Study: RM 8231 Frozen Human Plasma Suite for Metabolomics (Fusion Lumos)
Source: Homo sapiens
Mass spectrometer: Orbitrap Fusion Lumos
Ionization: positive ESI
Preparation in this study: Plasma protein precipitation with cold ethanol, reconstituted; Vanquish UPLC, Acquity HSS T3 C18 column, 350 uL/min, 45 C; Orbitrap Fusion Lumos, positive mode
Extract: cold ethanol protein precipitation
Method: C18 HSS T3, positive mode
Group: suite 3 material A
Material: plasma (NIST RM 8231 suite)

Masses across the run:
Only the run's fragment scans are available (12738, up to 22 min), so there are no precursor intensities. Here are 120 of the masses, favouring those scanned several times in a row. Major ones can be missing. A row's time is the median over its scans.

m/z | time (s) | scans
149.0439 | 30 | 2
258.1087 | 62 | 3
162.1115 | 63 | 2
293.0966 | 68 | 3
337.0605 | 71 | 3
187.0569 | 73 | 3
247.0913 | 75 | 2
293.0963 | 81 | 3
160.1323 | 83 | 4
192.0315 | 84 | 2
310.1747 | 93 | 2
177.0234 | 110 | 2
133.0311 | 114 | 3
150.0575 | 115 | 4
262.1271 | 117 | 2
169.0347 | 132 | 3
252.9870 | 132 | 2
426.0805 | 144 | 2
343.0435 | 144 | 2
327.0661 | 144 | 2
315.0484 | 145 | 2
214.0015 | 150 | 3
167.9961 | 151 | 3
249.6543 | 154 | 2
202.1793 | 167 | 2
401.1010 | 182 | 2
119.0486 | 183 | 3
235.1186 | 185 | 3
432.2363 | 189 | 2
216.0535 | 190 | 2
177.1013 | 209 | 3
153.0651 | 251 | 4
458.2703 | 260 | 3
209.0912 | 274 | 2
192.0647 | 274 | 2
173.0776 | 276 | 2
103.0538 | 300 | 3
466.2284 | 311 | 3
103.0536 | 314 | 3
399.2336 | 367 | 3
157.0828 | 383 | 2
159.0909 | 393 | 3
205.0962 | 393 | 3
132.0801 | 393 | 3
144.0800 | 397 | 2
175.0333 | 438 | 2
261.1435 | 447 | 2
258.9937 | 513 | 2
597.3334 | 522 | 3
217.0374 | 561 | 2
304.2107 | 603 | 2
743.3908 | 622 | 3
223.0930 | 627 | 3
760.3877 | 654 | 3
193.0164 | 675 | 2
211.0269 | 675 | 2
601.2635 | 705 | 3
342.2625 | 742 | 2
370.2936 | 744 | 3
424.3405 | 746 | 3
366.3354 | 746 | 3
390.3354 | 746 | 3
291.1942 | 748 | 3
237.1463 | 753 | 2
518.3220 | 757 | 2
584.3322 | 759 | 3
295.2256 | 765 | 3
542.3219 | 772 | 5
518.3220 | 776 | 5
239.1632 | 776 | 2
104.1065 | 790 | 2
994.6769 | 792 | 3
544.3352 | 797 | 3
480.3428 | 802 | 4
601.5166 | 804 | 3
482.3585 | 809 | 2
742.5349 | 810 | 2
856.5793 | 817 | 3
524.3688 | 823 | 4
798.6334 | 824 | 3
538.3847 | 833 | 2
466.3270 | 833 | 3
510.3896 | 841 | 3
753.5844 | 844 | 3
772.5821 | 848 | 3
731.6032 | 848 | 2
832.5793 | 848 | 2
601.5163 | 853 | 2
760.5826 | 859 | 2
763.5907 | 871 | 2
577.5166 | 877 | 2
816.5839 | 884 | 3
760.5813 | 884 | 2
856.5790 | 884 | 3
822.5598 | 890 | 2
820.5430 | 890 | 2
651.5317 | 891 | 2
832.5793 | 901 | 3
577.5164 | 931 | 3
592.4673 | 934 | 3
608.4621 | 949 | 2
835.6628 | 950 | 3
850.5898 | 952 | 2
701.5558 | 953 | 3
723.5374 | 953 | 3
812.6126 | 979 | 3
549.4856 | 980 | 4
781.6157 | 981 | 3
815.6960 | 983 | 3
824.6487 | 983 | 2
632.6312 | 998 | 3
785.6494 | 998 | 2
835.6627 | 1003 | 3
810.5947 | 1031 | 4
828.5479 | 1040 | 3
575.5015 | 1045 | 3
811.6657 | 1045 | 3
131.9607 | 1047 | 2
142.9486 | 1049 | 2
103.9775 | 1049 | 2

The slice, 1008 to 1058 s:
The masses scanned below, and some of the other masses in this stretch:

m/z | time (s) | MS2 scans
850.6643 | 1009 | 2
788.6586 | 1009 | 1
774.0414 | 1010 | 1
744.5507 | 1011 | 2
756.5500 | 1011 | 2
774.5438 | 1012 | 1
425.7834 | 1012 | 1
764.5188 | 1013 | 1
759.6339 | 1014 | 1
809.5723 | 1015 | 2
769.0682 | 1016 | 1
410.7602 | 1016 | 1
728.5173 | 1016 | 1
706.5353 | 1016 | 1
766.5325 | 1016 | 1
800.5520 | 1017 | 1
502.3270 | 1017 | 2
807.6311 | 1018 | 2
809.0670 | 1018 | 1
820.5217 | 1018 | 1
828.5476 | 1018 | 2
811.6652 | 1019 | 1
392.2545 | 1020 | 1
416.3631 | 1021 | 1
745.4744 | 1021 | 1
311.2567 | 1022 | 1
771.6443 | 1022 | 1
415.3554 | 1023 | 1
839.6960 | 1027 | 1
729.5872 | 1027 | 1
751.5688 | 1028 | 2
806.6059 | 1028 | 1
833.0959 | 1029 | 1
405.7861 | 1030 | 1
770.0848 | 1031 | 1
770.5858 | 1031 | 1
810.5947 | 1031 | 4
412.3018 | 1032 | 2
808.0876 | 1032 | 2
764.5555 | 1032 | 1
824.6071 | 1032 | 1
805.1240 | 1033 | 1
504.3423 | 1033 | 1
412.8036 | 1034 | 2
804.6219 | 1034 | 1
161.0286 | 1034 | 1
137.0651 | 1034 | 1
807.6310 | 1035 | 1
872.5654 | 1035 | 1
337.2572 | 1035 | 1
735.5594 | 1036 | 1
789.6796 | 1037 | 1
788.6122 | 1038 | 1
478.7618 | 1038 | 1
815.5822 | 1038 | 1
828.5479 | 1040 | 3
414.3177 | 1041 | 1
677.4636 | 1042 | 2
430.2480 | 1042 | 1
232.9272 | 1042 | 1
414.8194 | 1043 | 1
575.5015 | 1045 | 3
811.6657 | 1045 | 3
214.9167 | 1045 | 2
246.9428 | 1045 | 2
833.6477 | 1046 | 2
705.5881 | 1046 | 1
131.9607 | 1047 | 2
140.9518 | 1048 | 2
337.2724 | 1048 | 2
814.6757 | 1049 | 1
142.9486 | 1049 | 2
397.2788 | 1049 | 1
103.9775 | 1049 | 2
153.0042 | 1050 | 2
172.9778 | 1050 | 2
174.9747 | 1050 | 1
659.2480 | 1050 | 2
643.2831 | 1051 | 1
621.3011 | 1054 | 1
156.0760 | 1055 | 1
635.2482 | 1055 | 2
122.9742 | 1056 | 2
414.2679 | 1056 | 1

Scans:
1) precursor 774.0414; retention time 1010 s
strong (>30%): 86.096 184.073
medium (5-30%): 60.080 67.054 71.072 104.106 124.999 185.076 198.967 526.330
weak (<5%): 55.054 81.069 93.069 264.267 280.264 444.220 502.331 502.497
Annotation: Fragments with one fitting formula: 104.106 C5H14NO+, 86.096 C5H12N+, 67.054 C5H7+, 60.080 C3H10N+.

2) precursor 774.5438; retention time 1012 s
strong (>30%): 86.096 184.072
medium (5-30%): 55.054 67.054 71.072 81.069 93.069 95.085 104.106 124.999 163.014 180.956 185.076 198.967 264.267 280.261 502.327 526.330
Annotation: Fragments with one fitting formula: 104.106 C5H14NO+, 95.085 C7H11+, 93.069 C7H9+, 86.096 C5H12N+, 81.069 C6H9+, 67.054 C5H7+, 55.054 C4H7+.

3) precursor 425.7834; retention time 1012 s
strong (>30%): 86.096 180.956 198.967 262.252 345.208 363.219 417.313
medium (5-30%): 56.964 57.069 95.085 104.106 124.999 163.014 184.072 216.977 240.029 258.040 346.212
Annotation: Fragments with one fitting formula: 104.106 C5H14NO+, 95.085 C7H11+, 86.096 C5H12N+, 57.069 C4H9+.

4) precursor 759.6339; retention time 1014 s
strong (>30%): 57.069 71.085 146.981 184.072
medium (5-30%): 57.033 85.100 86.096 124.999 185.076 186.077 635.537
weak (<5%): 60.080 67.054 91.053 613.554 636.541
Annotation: Ion C43H88N2O6P+, likely [M+H]+ of C43H87N2O6P; structure open. (p = 0.96). Likely class: Sphingolipids.
Annotated peaks:
- m/z 57.033 C3H5O+
- m/z 57.069 C4H9+
- m/z 71.085 C5H11+
- m/z 85.100 C6H13+
- m/z 86.096 C5H12N+
- m/z 124.999 C2H6O4P+
- m/z 184.072 C5H15NO4P+

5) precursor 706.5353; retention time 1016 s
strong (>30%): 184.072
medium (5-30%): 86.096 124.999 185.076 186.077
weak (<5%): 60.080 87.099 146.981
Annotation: Ion C38H77NO8P+, likely [M+H]+ of C38H76NO8P; structure open. (p = 0.95). Likely class: Glycerophospholipids.
Annotated peaks:
- m/z 86.096 C5H12N+
- m/z 124.999 C2H6O4P+
- m/z 184.072 C5H15NO4P+

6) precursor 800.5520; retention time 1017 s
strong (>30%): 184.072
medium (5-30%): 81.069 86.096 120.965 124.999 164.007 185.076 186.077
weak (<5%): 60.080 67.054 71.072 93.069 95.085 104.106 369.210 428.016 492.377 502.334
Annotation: Ion formula C45H80NNaO7P+; adduct and structure open. (p = 0.95). Likely class: Glycerophospholipids. Another ion of the same compound would help confirm this.
Annotated peaks:
- m/z 60.080 C3H10N+
- m/z 81.069 C6H9+
- m/z 86.096 C5H12N+
- m/z 164.007 C2H8NNaO4P+

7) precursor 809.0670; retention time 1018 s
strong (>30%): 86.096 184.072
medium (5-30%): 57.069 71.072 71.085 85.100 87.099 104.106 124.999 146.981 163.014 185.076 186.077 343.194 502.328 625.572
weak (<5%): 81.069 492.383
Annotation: Fragments with one fitting formula: 104.106 C5H14NO+, 86.096 C5H12N+, 85.100 C6H13+, 71.085 C5H11+, 57.069 C4H9+.

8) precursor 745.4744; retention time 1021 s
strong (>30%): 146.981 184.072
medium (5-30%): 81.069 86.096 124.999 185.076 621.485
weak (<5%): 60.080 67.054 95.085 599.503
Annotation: Fragments with one fitting formula: 86.096 C5H12N+, 81.069 C6H9+.

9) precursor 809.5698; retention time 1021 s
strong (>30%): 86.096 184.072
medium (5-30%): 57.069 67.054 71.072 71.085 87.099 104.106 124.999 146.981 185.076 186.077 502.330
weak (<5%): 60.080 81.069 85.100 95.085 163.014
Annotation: Fragments with one fitting formula: 104.106 C5H14NO+, 86.096 C5H12N+, 71.085 C5H11+, 67.054 C5H7+, 57.069 C4H9+.

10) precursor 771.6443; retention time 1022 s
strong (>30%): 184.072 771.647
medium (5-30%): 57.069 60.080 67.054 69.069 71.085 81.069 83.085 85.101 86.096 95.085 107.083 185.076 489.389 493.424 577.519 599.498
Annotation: Fragments with one fitting formula: 95.085 C7H11+, 86.096 C5H12N+, 85.101 C6H13+, 83.085 C6H11+, 81.069 C6H9+, 71.085 C5H11+, 69.069 C5H9+, 67.054 C5H7+, 60.080 C3H10N+, 57.069 C4H9+.

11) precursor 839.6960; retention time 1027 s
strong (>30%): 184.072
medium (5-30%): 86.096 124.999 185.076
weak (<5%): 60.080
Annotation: Level 3: SM 44:3;O2 | C49H95N2O6P | [M+H]+.
Annotated peaks:
- m/z 86.096 C5H12N+
- m/z 124.999 C2H6O4P+
- m/z 184.072 C5H15NO4P+

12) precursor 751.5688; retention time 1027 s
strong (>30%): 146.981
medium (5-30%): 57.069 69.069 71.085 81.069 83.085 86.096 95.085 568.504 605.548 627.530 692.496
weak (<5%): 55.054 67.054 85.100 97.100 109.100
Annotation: Ion C41H81N2NaO6P+, likely [M+Na]+ of C41H81N2O6P; structure open. (p = 0.97).
Annotated peaks:
- m/z 57.069 C4H9+
- m/z 67.054 C5H7+
- m/z 69.069 C5H9+
- m/z 71.085 C5H11+
- m/z 81.069 C6H9+
- m/z 83.085 C6H11+
- m/z 86.096 C5H12N+
- m/z 95.085 C7H11+
- m/z 109.100 C8H13+
- m/z 146.981 C2H5NaO4P+
- m/z 692.496 C38H72NNaO6P+ loss of C3H9N

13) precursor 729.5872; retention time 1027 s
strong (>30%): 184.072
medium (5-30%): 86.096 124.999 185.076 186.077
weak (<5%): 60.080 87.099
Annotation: Appears at about the same time as scan 12, and together they fit one molecule, C41H81N2O6P, as [M+Na]+ there and [M+H]+ here. Level 3: SM 36:2;O2 | C41H81N2O6P | [M+H]+.
Annotated peaks:
- m/z 86.096 C5H12N+
- m/z 124.999 C2H6O4P+
- m/z 184.072 C5H15NO4P+

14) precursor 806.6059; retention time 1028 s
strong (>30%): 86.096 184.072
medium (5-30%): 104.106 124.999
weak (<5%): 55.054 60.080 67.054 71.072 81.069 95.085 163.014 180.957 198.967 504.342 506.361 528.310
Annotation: Formula only (level 4): ion C47H85NO7P+; adduct uncertain.
Annotated peaks:
- m/z 86.096 C5H12N+
- m/z 104.106 C5H14NO+
- m/z 124.999 C2H6O4P+
- m/z 184.072 C5H15NO4P+
- m/z 504.342 C26H51NO6P+

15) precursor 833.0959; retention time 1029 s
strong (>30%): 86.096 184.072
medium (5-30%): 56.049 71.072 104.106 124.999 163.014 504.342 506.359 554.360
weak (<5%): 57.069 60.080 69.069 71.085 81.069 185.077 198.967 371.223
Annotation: Fragments with one fitting formula: 104.106 C5H14NO+, 86.096 C5H12N+, 56.049 C3H6N+.

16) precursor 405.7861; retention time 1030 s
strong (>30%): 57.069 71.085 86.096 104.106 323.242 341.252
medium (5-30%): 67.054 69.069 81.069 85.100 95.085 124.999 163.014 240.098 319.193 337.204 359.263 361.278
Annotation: Fragments with one fitting formula: 104.106 C5H14NO+, 95.085 C7H11+, 86.096 C5H12N+, 85.100 C6H13+, 81.069 C6H9+, 71.085 C5H11+, 69.069 C5H9+, 67.054 C5H7+, 57.069 C4H9+.

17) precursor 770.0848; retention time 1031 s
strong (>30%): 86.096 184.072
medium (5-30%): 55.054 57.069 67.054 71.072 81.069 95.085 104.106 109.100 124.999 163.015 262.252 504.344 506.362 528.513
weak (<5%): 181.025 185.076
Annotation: Fragments with one fitting formula: 109.100 C8H13+, 104.106 C5H14NO+, 95.085 C7H11+, 86.096 C5H12N+, 81.069 C6H9+, 67.054 C5H7+, 57.069 C4H9+, 55.054 C4H7+.

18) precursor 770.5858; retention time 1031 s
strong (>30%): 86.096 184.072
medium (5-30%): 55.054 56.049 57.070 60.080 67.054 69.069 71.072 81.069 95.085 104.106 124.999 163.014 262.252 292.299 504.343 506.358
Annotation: Fragments with one fitting formula: 104.106 C5H14NO+, 95.085 C7H11+, 86.096 C5H12N+, 81.069 C6H9+, 69.069 C5H9+, 67.054 C5H7+, 60.080 C3H10N+, 57.070 C4H9+, 56.049 C3H6N+, 55.054 C4H7+.

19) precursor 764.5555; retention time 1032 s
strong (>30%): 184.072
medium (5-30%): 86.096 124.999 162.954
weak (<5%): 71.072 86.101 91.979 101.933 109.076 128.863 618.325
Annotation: ether phosphatidylcholine; PC O-36:6; C44H78NO7P; [M+H]+.
Annotated peaks:
- m/z 86.096 C5H12N+
- m/z 124.999 C2H6O4P+
- m/z 184.072 C5H15NO4P+

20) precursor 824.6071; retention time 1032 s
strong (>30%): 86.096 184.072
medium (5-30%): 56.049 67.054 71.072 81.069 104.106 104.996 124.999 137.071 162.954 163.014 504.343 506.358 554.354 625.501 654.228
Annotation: Fragments with one fitting formula: 104.106 C5H14NO+, 86.096 C5H12N+, 81.069 C6H9+, 67.054 C5H7+, 56.049 C3H6N+.

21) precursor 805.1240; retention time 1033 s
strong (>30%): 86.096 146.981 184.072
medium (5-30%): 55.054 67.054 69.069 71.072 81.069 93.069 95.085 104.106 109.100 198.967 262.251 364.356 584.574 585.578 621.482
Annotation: Fragments with one fitting formula: 109.100 C8H13+, 104.106 C5H14NO+, 95.085 C7H11+, 93.069 C7H9+, 86.096 C5H12N+, 81.069 C6H9+, 69.069 C5H9+, 67.054 C5H7+, 55.054 C4H7+.

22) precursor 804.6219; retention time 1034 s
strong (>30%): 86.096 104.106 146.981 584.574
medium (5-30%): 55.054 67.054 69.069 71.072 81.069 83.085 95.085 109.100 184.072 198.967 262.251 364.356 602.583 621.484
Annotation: Fragments with one fitting formula: 109.100 C8H13+, 104.106 C5H14NO+, 95.085 C7H11+, 86.096 C5H12N+, 83.085 C6H11+, 81.069 C6H9+, 69.069 C5H9+, 67.054 C5H7+, 55.054 C4H7+.

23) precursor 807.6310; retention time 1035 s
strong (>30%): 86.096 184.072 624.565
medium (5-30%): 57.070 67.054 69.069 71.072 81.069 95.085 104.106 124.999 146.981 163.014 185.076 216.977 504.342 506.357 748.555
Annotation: Ion C45H89N2NaO6P+, likely [M+Na]+ of C45H89N2O6P; structure open. (p = 0.94).
Annotated peaks:
- m/z 57.070 C4H9+
- m/z 67.054 C5H7+
- m/z 69.069 C5H9+
- m/z 81.069 C6H9+
- m/z 86.096 C5H12N+
- m/z 95.085 C7H11+
- m/z 104.106 C5H14NO+
- m/z 146.981 C2H5NaO4P+
- m/z 504.342 C26H51NO6P+
- m/z 506.357 C26H53NO6P+
- m/z 748.555 C42H80NNaO6P+ loss of C3H9N

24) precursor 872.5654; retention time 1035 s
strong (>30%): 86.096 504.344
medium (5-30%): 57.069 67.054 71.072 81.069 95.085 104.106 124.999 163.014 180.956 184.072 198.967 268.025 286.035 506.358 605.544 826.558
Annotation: Neutral losses: CH2O2 to 826.558. Fragments with one fitting formula: 104.106 C5H14NO+, 95.085 C7H11+, 86.096 C5H12N+, 81.069 C6H9+, 67.054 C5H7+, 57.069 C4H9+.

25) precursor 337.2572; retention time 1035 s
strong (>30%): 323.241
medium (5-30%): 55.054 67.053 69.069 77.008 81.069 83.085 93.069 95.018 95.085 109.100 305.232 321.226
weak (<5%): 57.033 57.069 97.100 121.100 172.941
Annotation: Best ion formula, uncertain: C17H37O6+. (p = 0.63).
Annotated peaks:
- m/z 55.054 C4H7+
- m/z 57.033 C3H5O+
- m/z 67.053 C5H7+
- m/z 69.069 C5H9+
- m/z 81.069 C6H9+
- m/z 83.085 C6H11+
- m/z 93.069 C7H9+
- m/z 95.085 C7H11+
- m/z 109.100 C8H13+
- m/z 321.226 C16H33O6+ loss of CH4
- m/z 323.241 C16H35O6+ loss of CH2

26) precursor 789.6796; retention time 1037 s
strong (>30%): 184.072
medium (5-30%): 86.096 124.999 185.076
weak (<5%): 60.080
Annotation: sphingomyelin; SM 40:0;O2; C45H93N2O6P; [M+H]+.
Annotated peaks:
- m/z 86.096 C5H12N+
- m/z 124.999 C2H6O4P+
- m/z 184.072 C5H15NO4P+

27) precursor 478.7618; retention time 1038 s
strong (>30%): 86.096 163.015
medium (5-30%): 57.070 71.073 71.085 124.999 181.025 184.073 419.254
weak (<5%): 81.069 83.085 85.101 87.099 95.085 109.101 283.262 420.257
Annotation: Fragments with one fitting formula: 86.096 C5H12N+, 71.085 C5H11+, 57.070 C4H9+.

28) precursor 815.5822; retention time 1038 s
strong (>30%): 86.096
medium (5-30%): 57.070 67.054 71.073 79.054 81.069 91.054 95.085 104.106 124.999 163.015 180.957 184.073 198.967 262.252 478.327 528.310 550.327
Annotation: Fragments with one fitting formula: 104.106 C5H14NO+, 95.085 C7H11+, 91.054 C7H7+, 86.096 C5H12N+, 81.069 C6H9+, 79.054 C6H7+, 67.054 C5H7+, 57.070 C4H9+.

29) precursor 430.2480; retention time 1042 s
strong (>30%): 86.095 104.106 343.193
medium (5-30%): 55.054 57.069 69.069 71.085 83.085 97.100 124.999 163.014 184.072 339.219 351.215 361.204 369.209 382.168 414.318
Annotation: Fragments with one fitting formula: 104.106 C5H14NO+, 97.100 C7H13+, 86.095 C5H12N+, 83.085 C6H11+, 71.085 C5H11+, 69.069 C5H9+, 57.069 C4H9+, 55.054 C4H7+.

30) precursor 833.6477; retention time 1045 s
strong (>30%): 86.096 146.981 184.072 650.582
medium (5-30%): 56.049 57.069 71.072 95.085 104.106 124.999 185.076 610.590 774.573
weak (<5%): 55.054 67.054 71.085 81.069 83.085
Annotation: Ion C47H91N2NaO6P+, likely [M+Na]+ of C47H91N2O6P; structure open. (p = 0.95).
Annotated peaks:
- m/z 56.049 C3H6N+
- m/z 57.069 C4H9+
- m/z 81.069 C6H9+
- m/z 86.096 C5H12N+
- m/z 95.085 C7H11+
- m/z 104.106 C5H14NO+
- m/z 146.981 C2H5NaO4P+
- m/z 774.573 C44H82NNaO6P+ loss of C3H9N

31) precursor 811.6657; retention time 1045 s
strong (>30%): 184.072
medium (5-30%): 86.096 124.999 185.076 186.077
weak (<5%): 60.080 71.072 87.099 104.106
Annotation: Appears at about the same time as scan 30, and together they fit one molecule, C47H91N2O6P, as [M+Na]+ there and [M+H]+ here. Fragments are those of a sphingomyelin. Mass fits SM 42:3;O2, C47H91N2O6P, as [M+H]+.
Annotated peaks:
- m/z 60.080 C3H10N+
- m/z 86.096 C5H12N+
- m/z 124.999 C2H6O4P+
- m/z 184.072 C5H15NO4P+

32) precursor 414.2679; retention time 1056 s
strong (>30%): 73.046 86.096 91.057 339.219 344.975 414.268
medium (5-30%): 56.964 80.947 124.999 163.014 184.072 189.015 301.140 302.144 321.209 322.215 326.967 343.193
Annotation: Fragments with one fitting formula: 86.096 C5H12N+.

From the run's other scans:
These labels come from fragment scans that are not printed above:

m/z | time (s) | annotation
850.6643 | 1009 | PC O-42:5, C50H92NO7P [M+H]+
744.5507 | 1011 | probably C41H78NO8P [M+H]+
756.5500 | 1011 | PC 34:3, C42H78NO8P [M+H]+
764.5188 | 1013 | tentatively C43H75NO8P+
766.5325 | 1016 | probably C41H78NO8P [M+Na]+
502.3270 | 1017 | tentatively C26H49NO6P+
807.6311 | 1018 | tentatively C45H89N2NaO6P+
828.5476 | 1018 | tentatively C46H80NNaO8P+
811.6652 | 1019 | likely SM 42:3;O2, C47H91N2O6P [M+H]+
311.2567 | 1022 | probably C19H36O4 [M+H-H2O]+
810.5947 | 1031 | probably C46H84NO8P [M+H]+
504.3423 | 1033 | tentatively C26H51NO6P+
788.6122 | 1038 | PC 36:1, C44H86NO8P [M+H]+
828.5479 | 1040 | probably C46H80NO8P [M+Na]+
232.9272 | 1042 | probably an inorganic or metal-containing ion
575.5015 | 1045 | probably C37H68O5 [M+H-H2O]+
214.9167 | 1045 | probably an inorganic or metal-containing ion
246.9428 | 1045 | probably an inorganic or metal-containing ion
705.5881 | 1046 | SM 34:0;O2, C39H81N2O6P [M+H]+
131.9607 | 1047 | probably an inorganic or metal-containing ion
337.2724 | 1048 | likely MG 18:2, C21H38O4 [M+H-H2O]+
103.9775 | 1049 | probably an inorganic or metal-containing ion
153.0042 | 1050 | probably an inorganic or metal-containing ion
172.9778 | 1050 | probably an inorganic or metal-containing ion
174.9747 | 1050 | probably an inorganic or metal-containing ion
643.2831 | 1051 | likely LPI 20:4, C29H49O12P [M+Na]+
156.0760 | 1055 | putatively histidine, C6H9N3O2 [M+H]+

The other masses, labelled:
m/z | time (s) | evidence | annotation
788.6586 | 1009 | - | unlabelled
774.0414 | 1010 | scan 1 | unlabelled
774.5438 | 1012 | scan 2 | unlabelled
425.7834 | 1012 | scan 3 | unlabelled
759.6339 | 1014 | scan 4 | probably C43H87N2O6P [M+H]+
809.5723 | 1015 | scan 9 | unlabelled
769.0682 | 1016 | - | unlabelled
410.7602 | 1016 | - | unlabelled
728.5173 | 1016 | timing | probably [M+Na]+ of the molecule that gives 706.5353 (C38H76NO8P)
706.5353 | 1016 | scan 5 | probably C38H76NO8P [M+H]+
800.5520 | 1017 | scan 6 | probably C45H80NNaO7P+
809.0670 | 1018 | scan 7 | unlabelled
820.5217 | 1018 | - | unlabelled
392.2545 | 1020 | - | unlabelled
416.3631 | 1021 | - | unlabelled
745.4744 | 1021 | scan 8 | unlabelled
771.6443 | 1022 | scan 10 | unlabelled
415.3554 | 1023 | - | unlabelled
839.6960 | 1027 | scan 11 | SM 44:3;O2, C49H95N2O6P [M+H]+
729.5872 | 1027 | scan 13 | SM 36:2;O2, C41H81N2O6P [M+H]+
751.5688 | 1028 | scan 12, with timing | probably [M+Na]+ of the molecule that gives 729.5872 (SM 36:2;O2)
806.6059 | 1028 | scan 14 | C47H85NO7P+
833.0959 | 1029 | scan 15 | unlabelled
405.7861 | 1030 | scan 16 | unlabelled
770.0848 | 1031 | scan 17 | unlabelled
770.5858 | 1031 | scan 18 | unlabelled
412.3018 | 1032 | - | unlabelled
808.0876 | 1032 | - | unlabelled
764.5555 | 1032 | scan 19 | PC O-36:6, C44H78NO7P [M+H]+
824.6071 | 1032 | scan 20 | unlabelled
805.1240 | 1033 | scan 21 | unlabelled
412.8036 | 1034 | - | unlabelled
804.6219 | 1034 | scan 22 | unlabelled
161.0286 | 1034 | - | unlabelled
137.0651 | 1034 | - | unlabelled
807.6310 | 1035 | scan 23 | probably C45H89N2O6P [M+Na]+
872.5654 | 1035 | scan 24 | unlabelled
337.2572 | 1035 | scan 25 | tentatively C17H37O6+
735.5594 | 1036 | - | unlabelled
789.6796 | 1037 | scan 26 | SM 40:0;O2, C45H93N2O6P [M+H]+
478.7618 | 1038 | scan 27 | unlabelled
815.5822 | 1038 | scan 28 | unlabelled
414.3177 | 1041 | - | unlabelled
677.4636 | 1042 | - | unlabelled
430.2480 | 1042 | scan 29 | unlabelled
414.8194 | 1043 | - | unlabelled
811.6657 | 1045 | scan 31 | SM 42:3;O2, C47H91N2O6P [M+H]+
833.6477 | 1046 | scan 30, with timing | probably [M+Na]+ of the molecule that gives 811.6657 (SM 42:3;O2)
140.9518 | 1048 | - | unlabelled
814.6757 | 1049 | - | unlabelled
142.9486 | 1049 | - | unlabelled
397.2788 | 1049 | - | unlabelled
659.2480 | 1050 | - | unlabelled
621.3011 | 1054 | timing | probably [M+H]+ of the molecule that gives 643.2831 (likely LPI 20:4)
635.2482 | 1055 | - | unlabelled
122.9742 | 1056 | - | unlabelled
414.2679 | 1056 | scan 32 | unlabelled

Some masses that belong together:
- At 1016 s, 2 masses probably come from one molecule, C38H76NO8P: 706.5353 [M+H]+ and 728.5173 [M+Na]+.
- At 1027 s, 2 masses probably come from one molecule, SM 36:2;O2 (C41H81N2O6P): 729.5872 [M+H]+ and 751.5688 [M+Na]+.
- At 1045 s, 2 masses probably come from one molecule, SM 42:3;O2 (C47H91N2O6P): 811.6657 [M+H]+ and 833.6477 [M+Na]+.
- At 1051 s, 2 masses probably come from one molecule, likely LPI 20:4 (C29H49O12P): 643.2831 [M+Na]+ and 621.3011 [M+H]+.